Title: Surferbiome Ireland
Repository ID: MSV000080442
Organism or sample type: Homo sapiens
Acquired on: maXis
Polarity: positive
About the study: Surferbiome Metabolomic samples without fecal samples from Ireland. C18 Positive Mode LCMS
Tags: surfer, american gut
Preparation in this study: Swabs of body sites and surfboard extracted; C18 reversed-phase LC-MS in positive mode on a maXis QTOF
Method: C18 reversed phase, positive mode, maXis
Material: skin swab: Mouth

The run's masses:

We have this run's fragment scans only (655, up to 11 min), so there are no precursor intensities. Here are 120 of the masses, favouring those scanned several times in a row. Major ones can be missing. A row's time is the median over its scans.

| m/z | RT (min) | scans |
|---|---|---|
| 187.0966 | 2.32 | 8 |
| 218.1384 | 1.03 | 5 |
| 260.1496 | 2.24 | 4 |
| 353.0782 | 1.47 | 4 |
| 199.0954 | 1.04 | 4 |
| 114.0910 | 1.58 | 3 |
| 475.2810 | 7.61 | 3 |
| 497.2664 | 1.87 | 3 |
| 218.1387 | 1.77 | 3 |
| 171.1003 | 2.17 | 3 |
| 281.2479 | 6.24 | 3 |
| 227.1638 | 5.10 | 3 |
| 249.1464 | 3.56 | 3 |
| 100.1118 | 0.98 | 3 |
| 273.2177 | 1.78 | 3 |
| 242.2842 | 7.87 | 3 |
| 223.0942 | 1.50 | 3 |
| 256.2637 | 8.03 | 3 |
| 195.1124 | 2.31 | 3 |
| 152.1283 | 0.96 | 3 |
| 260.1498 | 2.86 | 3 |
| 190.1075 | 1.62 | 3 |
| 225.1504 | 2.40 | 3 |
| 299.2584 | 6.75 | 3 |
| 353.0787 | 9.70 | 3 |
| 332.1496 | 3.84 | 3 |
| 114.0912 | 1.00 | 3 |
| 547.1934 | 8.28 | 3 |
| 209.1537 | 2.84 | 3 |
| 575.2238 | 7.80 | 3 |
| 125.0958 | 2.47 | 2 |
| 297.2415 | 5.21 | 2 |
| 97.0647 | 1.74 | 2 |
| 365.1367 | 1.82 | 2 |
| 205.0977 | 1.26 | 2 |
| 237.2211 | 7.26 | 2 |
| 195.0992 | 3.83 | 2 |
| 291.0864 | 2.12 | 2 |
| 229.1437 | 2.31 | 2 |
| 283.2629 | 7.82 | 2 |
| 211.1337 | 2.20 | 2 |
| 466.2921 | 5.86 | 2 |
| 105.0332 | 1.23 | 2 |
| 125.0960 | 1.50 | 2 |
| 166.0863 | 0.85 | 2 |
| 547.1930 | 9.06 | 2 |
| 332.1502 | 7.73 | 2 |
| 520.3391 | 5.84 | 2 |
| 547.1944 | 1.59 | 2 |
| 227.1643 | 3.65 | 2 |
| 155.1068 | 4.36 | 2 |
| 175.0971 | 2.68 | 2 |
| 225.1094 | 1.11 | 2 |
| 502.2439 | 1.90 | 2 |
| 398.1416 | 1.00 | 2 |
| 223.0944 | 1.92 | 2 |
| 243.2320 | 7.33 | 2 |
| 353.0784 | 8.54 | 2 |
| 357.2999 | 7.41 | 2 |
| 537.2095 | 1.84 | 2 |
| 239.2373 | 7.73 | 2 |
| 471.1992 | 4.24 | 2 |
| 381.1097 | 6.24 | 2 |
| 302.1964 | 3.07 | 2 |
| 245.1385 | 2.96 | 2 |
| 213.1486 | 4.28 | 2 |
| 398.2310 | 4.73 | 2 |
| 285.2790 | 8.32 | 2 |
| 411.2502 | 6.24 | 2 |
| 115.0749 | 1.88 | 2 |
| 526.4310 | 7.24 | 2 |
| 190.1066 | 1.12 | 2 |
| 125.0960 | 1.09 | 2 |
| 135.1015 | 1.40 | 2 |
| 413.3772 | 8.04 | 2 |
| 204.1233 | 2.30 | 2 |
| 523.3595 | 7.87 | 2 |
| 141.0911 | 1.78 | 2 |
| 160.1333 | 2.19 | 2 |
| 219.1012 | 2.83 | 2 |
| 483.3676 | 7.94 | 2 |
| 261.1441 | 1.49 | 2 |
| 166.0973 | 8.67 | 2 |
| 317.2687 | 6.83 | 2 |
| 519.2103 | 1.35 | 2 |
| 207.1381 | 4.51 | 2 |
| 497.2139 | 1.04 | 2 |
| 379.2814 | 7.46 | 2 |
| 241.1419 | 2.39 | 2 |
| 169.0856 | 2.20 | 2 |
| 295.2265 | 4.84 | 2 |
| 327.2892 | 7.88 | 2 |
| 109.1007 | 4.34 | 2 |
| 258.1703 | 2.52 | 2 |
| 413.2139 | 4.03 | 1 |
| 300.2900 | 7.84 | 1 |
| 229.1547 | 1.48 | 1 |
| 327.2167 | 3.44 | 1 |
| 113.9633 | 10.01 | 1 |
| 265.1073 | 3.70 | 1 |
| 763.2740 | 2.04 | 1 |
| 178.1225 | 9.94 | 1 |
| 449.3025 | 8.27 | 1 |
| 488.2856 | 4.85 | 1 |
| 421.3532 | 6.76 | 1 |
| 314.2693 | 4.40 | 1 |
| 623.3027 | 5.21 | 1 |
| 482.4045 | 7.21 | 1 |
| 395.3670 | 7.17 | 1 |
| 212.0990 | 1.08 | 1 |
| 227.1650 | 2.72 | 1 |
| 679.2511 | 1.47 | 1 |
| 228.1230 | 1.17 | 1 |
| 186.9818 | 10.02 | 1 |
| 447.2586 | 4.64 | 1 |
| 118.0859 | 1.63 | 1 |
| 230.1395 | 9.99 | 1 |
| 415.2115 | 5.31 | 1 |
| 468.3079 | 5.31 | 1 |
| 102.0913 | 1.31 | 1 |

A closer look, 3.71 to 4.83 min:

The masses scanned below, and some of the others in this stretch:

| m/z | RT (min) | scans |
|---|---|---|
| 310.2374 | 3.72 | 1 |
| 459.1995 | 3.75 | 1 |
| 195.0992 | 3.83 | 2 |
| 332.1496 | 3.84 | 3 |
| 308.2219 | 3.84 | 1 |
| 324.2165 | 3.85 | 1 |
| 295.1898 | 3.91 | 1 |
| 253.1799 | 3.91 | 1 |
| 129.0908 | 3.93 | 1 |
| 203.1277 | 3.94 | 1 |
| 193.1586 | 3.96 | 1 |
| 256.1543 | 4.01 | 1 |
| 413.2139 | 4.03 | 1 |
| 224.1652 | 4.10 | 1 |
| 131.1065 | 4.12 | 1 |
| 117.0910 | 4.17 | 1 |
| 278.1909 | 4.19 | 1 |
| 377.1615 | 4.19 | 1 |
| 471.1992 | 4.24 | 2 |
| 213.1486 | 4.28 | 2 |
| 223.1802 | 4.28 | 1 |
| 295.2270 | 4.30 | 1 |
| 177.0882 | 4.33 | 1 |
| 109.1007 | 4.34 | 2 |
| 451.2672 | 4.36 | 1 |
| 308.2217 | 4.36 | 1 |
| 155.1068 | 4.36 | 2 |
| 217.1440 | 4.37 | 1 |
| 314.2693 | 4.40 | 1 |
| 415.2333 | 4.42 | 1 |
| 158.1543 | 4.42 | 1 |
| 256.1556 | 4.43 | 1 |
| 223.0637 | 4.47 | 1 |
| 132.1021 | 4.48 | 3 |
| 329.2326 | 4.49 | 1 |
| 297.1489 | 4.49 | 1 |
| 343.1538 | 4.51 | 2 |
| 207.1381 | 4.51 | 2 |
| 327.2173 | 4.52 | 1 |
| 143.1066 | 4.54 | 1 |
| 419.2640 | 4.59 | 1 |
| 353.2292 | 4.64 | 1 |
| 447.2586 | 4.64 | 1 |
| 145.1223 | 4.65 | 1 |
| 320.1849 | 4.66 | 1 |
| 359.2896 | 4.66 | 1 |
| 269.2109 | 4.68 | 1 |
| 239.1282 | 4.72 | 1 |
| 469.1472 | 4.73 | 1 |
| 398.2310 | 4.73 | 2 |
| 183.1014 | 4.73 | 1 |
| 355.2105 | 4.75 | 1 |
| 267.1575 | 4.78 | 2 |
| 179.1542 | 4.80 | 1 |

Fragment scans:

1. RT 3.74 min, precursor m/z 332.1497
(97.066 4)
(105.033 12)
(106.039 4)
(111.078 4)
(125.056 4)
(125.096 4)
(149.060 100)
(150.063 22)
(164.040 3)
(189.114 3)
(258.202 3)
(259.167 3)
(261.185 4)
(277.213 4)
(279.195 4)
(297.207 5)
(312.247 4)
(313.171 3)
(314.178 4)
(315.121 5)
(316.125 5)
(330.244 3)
The ion is C18H22NO5+. Estimated probability 0.98.
Assigned peaks:
  105.033 = C7H5O+
  125.096 = C8H13O+
  149.060 = C9H9O2+
  315.121 = C18H19O5+ loss of NH3

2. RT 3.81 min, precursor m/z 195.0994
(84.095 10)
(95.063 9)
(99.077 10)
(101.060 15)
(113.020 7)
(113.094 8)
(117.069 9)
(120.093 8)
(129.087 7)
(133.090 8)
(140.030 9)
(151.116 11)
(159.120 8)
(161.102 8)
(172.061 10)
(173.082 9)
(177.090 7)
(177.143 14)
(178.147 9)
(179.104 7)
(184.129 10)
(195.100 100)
Tentative composition C9H16NaO3+.

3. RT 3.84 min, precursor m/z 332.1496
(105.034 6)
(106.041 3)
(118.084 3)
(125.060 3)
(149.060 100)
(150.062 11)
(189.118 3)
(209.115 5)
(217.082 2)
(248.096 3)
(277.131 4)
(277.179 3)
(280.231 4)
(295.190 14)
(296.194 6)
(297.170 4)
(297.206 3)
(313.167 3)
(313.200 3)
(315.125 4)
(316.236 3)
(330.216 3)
The ion is C18H22NO5+. Estimated probability 0.97.
Assigned peaks:
  105.034 = C7H5O+
  149.060 = C9H9O2+
  315.125 = C18H19O5+ loss of NH3

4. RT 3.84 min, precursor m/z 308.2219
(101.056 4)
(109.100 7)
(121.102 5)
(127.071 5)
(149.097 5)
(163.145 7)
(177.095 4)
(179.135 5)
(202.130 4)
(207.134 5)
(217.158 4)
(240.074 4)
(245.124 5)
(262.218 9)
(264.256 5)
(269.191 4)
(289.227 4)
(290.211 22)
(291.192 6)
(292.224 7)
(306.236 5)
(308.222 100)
Tentative composition C18H30NO3+.

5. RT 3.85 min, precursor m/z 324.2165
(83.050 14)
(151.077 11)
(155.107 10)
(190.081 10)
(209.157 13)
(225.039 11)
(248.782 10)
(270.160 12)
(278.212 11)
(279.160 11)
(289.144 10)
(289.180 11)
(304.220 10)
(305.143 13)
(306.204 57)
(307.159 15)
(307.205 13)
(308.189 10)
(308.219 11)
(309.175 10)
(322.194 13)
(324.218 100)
Tentative composition C18H30NO4+.

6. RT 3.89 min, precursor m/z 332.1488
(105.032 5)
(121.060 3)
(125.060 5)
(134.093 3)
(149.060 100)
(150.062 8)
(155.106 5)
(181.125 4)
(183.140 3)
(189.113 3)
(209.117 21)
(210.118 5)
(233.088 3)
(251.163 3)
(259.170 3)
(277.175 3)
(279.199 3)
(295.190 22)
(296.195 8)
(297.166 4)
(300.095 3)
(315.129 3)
Tentative composition C18H22NO5+. Estimated probability 0.57.
Assigned peaks:
  125.060 = C7H9O2+
  149.060 = C9H9O2+
  155.106 = C9H15O2+
  209.117 = C12H17O3+

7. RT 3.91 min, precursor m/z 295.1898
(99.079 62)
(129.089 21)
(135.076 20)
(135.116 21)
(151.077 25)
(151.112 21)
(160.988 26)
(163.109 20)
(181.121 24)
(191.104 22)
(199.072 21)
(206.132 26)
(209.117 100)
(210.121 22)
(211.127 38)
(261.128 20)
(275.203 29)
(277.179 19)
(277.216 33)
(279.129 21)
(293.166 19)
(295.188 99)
Mass differences fit H2O to 277.179.

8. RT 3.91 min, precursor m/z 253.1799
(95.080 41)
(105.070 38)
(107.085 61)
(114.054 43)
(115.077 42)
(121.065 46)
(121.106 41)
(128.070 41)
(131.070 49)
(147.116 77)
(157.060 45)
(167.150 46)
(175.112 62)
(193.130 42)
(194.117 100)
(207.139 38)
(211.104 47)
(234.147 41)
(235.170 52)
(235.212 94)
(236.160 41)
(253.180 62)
The ion is C15H25O3+. Much of the strong signal is not assigned to this ion.

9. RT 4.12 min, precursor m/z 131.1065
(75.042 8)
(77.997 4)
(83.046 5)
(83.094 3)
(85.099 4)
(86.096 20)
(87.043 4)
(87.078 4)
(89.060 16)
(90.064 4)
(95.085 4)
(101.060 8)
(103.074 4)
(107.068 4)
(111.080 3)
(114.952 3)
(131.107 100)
Mass differences fit C2H4 to 103.074, 2 H2O to 95.085, C3H6 to 89.060. Low-mass fragments fit 89.060 C4H9O2+, 86.096 C5H12N+.

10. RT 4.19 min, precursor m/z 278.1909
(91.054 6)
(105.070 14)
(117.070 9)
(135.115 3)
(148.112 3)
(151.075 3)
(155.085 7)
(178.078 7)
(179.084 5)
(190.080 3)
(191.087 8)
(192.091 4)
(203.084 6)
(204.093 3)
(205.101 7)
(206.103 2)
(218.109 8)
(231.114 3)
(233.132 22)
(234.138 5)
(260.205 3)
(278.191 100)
The ion is C20H24N+. Estimated probability 1.00.
Assigned peaks:
  91.054 = C7H7+
  105.070 = C8H9+
  117.070 = C9H9+
  148.112 = C10H14N+
  155.085 = C12H11+
  178.078 = C14H10+•
  204.093 = C16H12+•
  205.101 = C16H13+ loss of C4H11N
  218.109 = C17H14+•
  233.132 = C18H17+ loss of C2H7N
  278.191 = C20H24N+ (precursor)

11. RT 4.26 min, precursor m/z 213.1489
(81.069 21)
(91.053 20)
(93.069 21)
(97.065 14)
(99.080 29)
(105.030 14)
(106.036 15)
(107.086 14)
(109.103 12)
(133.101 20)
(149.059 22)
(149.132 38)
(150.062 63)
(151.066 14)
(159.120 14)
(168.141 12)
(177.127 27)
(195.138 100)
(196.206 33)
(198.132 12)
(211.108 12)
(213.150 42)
The ion is C12H21O3+. Estimated probability 0.99.
Possible structures for C12H20O3 [M+H]+ (probability):
  5-(6-Methyl-6-hydroxyheptyl)furan-2(5H)-one, CC(C)(O)CCCCCC1C=CC(=O)O1, p=0.18
  not listed, p=0.82
Assigned peaks:
  81.069 = C6H9+
  91.053 = C7H7+
  93.069 = C7H9+
  97.065 = C6H9O+
  99.080 = C6H11O+
  107.086 = C8H11+
  133.101 = C10H13+
  149.132 = C11H17+ loss of CH2O2 + H2O
  177.127 = C12H17O+ loss of 2 H2O
  195.138 = C12H19O2+ loss of H2O
  213.150 = C12H21O3+ (precursor)

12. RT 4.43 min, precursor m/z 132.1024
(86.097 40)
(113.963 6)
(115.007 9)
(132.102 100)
Likely formula C6H13NO2 ([M+H]+, ion C6H14NO2+). Estimated probability 0.97. Likely class: Carboxylic acids and derivatives.
Possible structures for C6H13NO2 [M+H]+ (probability):
  Isoleucine, CCC(C)C(N)C(=O)O, p=0.26
  Leucine, CC(C)CC(N)C(=O)O, p=0.05
  not listed, p=0.69
Assigned peaks:
  86.097 = C5H12N+ loss of CH2O2
  132.102 = C6H14NO2+ (precursor)

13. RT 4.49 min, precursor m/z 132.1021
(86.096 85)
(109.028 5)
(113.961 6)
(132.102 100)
Likely formula C6H13NO2 ([M+H]+, ion C6H14NO2+). Estimated probability 0.95. Likely class: Carboxylic acids and derivatives.
Possible structures for C6H13NO2 [M+H]+ (probability):
  Isoleucine, CCC(C)C(N)C(=O)O, p=0.26
  Leucine, CC(C)CC(N)C(=O)O, p=0.05
  not listed, p=0.69
Assigned peaks:
  86.096 = C5H12N+ loss of CH2O2
  132.102 = C6H14NO2+ (precursor)

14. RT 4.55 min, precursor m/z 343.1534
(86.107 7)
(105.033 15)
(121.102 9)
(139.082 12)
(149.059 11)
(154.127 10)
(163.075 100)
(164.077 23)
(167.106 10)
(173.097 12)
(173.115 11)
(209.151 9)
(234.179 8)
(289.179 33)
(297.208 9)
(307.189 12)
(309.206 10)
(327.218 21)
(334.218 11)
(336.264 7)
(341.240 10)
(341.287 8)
The ion is C20H23O5+. A better scan would help confirm this. Much of the strong signal is not assigned to this ion.

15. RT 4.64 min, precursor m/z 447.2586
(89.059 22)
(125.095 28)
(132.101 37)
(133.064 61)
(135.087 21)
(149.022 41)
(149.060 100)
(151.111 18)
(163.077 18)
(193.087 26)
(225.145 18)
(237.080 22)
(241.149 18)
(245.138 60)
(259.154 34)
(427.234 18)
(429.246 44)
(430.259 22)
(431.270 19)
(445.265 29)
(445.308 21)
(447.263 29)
Tentative composition C22H39O9+. A better scan would help confirm this.

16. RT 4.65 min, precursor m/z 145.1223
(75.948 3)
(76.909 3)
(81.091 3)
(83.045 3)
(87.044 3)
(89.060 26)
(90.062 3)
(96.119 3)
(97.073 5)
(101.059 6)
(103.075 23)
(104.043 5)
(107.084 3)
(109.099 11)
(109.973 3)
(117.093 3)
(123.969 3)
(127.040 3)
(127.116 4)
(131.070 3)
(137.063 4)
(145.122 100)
Likely formula C8H16O2 ([M+H]+, ion C8H17O2+).

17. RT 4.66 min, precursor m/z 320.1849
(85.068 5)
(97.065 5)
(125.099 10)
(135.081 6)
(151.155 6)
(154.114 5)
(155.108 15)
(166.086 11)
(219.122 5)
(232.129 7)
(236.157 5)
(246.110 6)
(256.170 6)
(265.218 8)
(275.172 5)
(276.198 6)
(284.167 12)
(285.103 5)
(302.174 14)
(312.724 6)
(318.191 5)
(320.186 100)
Tentative composition C18H26NO4+. A better scan would help confirm this.

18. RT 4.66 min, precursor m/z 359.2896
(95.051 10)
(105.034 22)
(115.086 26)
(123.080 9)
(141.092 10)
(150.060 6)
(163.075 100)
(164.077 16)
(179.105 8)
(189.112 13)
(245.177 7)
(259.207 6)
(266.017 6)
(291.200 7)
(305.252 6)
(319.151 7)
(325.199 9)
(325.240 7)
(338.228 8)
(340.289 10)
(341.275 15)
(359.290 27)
Formula candidates: C19H39N2O4+, score 0.38. Low-mass fragments fit 141.092 C8H13O2+, 115.086 C5H11N2O+.

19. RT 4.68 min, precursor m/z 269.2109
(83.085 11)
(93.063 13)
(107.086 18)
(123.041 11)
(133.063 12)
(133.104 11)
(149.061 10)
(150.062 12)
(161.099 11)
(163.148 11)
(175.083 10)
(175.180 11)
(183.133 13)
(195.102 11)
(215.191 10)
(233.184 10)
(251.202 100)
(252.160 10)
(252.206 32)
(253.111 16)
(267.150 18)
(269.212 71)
Tentative composition C16H29O3+.

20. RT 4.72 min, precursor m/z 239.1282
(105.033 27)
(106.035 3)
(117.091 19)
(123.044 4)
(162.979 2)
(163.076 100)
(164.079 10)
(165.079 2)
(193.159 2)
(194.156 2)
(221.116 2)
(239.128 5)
The ion is C13H19O4+. A better scan would help confirm this.

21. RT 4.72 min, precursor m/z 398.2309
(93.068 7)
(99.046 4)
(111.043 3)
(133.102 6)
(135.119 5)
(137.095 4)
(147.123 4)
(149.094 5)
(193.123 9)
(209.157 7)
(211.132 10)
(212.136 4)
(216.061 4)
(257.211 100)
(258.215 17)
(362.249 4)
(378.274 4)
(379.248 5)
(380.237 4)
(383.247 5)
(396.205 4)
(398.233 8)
Fragments are those of a lysophosphatidylethanolamine. Mass fits LPE 12:0, C17H36NO7P, as [M+H]+.
Assigned peaks:
  193.123 = C12H17O2+
  211.132 = C12H19O3+
  257.211 = C15H29O3+
  398.233 = C17H37NO7P+ (precursor)

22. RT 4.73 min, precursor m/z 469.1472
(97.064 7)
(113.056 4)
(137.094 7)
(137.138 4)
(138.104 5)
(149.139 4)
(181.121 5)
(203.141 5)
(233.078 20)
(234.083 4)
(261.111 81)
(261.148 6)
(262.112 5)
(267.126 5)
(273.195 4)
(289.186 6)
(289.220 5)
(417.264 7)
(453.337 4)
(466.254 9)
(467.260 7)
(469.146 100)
Tentative composition C23H26NaO9+. Another ion of the same compound would help confirm this. Estimated probability 0.71.
Assigned peaks:
  97.064 = C6H9O+
  113.056 = C4H10NaO2+
  137.094 = C7H14NaO+
  181.121 = C9H18NaO2+
  203.141 = C12H20NaO+
  233.078 = C11H14NaO4+
  261.148 = C16H21O3+
  469.146 = C23H26NaO9+ (precursor)

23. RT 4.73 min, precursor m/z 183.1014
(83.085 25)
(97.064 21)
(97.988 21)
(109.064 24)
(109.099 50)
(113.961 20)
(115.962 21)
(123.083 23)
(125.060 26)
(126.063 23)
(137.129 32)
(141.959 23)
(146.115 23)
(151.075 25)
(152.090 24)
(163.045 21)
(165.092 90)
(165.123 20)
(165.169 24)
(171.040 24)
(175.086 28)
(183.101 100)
Likely formula C10H14O3 ([M+H]+, ion C10H15O3+). Much of the strong signal is not assigned to this ion.

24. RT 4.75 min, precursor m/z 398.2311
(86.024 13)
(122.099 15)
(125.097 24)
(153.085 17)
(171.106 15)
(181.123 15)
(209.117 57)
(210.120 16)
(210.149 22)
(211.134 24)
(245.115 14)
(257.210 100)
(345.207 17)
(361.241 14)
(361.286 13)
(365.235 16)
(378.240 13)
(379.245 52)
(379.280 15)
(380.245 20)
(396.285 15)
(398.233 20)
Lipid: LPE 12:0 (C17H36NO7P, [M+H]+).
Assigned peaks:
  86.024 = C3H4NO2+
  181.123 = C11H17O2+
  209.117 = C12H17O3+
  210.149 = C12H20NO2+
  211.134 = C12H19O3+
  245.115 = C8H22O6P+
  257.210 = C15H29O3+
  398.233 = C17H37NO7P+ (precursor)

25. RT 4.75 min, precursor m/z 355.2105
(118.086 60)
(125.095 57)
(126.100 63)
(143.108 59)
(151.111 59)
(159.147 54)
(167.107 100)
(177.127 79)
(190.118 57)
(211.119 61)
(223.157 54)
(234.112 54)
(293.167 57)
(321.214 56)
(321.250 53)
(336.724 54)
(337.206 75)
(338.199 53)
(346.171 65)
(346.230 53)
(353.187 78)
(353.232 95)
Tentative composition C19H31O6+. A better scan would help confirm this. Much of the strong signal is not assigned to this ion.

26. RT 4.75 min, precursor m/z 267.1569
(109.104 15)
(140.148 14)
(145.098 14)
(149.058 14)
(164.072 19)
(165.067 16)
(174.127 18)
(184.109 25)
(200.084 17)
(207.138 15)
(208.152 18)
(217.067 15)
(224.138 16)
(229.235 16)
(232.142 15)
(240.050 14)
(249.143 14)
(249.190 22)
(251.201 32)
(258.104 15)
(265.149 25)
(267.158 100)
Tentative composition C13H24NaO4+. This spectrum alone may not be enough to confirm it.

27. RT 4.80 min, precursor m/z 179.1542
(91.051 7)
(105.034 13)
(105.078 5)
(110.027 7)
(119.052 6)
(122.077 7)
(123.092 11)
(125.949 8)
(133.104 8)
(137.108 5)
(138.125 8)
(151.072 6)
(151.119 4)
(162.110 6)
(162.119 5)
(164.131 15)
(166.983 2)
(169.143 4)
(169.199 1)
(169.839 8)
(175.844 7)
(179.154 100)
Mass differences fit C4H8 to 123.092. Low-mass fragments fit 137.108 C8H13N2+, 123.092 C7H11N2+.

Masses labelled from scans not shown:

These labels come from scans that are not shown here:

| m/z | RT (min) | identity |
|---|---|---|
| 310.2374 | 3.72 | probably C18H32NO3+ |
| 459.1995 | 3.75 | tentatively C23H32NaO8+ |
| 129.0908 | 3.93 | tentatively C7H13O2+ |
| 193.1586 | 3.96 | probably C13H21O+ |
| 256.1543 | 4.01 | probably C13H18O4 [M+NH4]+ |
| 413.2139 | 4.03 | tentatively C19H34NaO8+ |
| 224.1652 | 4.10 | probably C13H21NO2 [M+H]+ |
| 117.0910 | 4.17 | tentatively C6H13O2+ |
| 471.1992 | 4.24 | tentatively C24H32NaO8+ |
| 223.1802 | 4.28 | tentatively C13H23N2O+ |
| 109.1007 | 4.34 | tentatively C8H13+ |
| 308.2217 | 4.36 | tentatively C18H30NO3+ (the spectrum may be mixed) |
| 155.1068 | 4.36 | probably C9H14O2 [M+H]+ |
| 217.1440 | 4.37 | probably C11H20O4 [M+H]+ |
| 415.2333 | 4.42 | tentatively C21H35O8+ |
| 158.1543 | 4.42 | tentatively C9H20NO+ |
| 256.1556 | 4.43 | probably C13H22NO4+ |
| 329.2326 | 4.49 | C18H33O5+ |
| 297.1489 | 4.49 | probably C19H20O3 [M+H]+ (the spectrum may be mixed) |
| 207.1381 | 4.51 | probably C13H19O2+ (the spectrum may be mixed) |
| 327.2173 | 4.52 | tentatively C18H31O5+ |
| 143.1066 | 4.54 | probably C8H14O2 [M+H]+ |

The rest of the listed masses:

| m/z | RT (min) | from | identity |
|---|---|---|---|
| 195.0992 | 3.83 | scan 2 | tentatively C9H16NaO3+ |
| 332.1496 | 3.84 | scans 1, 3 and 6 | C18H22NO5+ |
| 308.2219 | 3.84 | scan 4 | tentatively C18H30NO3+ |
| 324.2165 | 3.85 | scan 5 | tentatively C18H30NO4+ |
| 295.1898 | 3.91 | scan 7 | no label |
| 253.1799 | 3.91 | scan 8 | probably C15H25O3+ (the spectrum may be mixed) |
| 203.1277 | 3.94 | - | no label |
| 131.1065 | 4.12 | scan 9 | no label |
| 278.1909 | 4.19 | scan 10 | C20H24N+ |
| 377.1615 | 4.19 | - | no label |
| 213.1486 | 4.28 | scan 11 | C12H21O3+ |
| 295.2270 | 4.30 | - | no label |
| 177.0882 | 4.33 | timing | probably [M+Na]+ of the molecule that gives 155.1068 (C9H14O2) |
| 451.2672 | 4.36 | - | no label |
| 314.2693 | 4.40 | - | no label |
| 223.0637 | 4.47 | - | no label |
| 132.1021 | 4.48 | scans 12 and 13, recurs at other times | probably C6H13NO2 [M+H]+ (perhaps background, or a peak's tail) |
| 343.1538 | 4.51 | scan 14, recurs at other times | probably C20H23O5+ (the spectrum may be mixed) (perhaps background, or a peak's tail) |
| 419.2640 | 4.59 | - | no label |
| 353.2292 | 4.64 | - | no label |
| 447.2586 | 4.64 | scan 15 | tentatively C22H39O9+ |
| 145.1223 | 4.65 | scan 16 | probably C8H16O2 [M+H]+ |
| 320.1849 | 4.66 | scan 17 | tentatively C18H26NO4+ |
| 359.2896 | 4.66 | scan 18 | no label |
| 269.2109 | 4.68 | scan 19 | tentatively C16H29O3+ |
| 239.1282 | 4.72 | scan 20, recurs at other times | probably C13H19O4+ (perhaps background, or a peak's tail) |
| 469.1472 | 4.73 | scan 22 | tentatively C23H26NaO9+ |
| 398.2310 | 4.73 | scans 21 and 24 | LPE 12:0, C17H36NO7P [M+H]+ |
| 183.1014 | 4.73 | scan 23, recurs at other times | probably C10H14O3 [M+H]+ (the spectrum may be mixed) (perhaps background, or a peak's tail) |
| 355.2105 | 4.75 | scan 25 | tentatively C19H31O6+ (the spectrum may be mixed) |
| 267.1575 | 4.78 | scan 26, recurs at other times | tentatively C13H24NaO4+ (perhaps background, or a peak's tail) |
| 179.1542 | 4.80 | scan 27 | no label |

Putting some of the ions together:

- At 4.36 min, 2 masses probably come from one molecule, C9H14O2: 155.1068 [M+H]+ and 177.0882 [M+Na]+.